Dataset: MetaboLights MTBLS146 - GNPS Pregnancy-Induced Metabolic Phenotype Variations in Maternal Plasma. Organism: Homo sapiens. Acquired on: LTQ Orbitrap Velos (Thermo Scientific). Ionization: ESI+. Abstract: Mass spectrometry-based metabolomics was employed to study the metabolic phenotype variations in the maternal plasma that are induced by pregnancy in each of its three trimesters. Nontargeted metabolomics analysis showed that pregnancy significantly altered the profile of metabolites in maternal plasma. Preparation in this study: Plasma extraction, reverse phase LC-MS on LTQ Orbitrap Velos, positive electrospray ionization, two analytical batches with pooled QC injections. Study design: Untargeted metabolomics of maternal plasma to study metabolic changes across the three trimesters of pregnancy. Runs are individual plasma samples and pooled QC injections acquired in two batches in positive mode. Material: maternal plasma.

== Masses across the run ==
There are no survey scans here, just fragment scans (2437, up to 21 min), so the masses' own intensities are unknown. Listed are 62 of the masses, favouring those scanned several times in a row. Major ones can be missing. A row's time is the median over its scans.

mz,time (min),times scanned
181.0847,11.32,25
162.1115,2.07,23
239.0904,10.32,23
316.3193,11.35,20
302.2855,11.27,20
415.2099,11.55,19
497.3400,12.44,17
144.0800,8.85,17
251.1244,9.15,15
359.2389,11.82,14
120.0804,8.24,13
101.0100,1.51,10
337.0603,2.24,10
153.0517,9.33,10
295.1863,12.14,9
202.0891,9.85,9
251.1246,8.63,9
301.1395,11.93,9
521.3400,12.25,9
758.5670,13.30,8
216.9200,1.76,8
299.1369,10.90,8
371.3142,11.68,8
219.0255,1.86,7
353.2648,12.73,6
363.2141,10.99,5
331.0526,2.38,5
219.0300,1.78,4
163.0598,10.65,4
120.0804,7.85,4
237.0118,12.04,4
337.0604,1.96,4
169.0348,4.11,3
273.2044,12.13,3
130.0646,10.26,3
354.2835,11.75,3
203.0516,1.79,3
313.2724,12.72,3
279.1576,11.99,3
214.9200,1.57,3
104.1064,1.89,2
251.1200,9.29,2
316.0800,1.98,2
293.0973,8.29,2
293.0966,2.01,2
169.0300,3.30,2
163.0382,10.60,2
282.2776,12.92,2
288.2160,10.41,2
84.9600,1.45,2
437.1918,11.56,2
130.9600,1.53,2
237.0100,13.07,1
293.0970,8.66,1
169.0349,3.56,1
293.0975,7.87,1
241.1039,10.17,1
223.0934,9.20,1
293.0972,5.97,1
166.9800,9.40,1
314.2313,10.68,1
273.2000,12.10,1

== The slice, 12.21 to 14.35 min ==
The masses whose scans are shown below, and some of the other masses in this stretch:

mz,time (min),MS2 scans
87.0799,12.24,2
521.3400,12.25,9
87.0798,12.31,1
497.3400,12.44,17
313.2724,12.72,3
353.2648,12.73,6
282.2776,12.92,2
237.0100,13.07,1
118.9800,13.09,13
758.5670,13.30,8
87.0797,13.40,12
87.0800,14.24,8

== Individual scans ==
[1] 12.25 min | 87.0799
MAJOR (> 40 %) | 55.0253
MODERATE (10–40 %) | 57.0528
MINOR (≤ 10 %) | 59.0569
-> Ion formula probably C5H11O+. This scan alone may not settle the call. Much of the strong signal is not assigned to this ion.

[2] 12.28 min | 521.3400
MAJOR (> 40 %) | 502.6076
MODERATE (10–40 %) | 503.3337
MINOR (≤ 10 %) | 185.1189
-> Ion formula probably C26H51NO7P+. What was isolated is the M+1 isotope of that ion.

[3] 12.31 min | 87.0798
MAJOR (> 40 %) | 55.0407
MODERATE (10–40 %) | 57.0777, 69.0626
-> Ion formula probably C5H11O+. This scan alone may not settle the call. Much of the strong signal is not assigned to this ion.

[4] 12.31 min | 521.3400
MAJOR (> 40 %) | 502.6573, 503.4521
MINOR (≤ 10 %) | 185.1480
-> Ion formula probably C26H51NO7P+. What was isolated is the M+1 isotope of that ion.

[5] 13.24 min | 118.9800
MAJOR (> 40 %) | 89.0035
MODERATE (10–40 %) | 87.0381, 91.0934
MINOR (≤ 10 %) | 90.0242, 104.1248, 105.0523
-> Likely inorganic or metal-containing ion. This scan alone may not settle the call.

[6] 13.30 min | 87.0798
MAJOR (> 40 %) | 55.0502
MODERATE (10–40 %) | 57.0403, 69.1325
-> Ion formula probably C5H11O+. This scan alone may not settle the call. Much of the strong signal is not assigned to this ion.

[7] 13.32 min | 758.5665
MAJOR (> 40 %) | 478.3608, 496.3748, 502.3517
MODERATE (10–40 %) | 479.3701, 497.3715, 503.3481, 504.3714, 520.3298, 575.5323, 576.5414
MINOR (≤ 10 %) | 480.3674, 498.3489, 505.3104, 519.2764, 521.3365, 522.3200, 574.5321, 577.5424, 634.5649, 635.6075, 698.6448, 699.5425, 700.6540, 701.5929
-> Ion formula probably C42H81NO8P+. This scan alone may not settle the call.
Peaks: 478.3608 C25H53NO5P+ | 479.3701 C29H51O5+ | 496.3748 C25H55NO6P+ | 502.3517 C23H53NO8P+ | 503.3481 C27H52O6P+ | 522.3200 C25H49NO8P+

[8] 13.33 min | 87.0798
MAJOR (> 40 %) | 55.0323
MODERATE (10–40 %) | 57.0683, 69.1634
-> Ion formula C5H11O+; adduct and structure open. This scan alone may not settle the call. Much of the strong signal is not assigned to this ion.

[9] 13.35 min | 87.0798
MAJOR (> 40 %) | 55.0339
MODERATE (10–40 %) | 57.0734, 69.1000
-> Ion formula C5H11O+; adduct and structure open. This scan alone may not settle the call. Much of the strong signal is not assigned to this ion.

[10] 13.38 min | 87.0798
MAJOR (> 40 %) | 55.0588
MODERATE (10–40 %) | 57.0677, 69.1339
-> Ion formula probably C5H11O+. This scan alone may not settle the call. Much of the strong signal is not assigned to this ion.

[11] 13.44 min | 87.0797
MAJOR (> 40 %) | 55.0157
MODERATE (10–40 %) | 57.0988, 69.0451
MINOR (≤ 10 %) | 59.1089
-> Ion formula probably C5H11O+. This scan alone may not settle the call. Much of the strong signal is not assigned to this ion.

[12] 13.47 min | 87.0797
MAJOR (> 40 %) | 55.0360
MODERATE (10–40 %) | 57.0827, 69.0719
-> Ion formula probably C5H11O+. This scan alone may not settle the call. Much of the strong signal is not assigned to this ion.

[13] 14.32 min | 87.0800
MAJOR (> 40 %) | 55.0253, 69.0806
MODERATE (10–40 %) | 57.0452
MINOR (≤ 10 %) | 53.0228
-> Ion formula probably C5H11O+. This scan alone may not settle the call. Much of the strong signal is not assigned to this ion.

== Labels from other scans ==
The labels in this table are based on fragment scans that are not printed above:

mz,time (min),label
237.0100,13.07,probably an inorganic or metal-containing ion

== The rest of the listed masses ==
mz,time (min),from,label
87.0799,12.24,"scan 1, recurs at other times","tentatively C5H11O+ (the spectrum may be mixed) (perhaps background, or a peak's tail)"
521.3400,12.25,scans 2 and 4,perhaps an isotope peak of C26H51NO7P+
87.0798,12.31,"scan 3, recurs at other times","tentatively C5H11O+ (the spectrum may be mixed) (perhaps background, or a peak's tail)"
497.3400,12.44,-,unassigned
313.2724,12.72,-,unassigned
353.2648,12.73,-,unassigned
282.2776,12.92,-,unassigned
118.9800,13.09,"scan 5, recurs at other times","probably an inorganic or metal-containing ion (perhaps background, or a peak's tail)"
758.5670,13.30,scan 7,tentatively C42H81NO8P+
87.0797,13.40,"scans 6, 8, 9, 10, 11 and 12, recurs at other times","tentatively C5H11O+ (the spectrum may be mixed) (perhaps background, or a peak's tail)"
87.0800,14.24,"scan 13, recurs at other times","tentatively C5H11O+ (the spectrum may be mixed) (perhaps background, or a peak's tail)"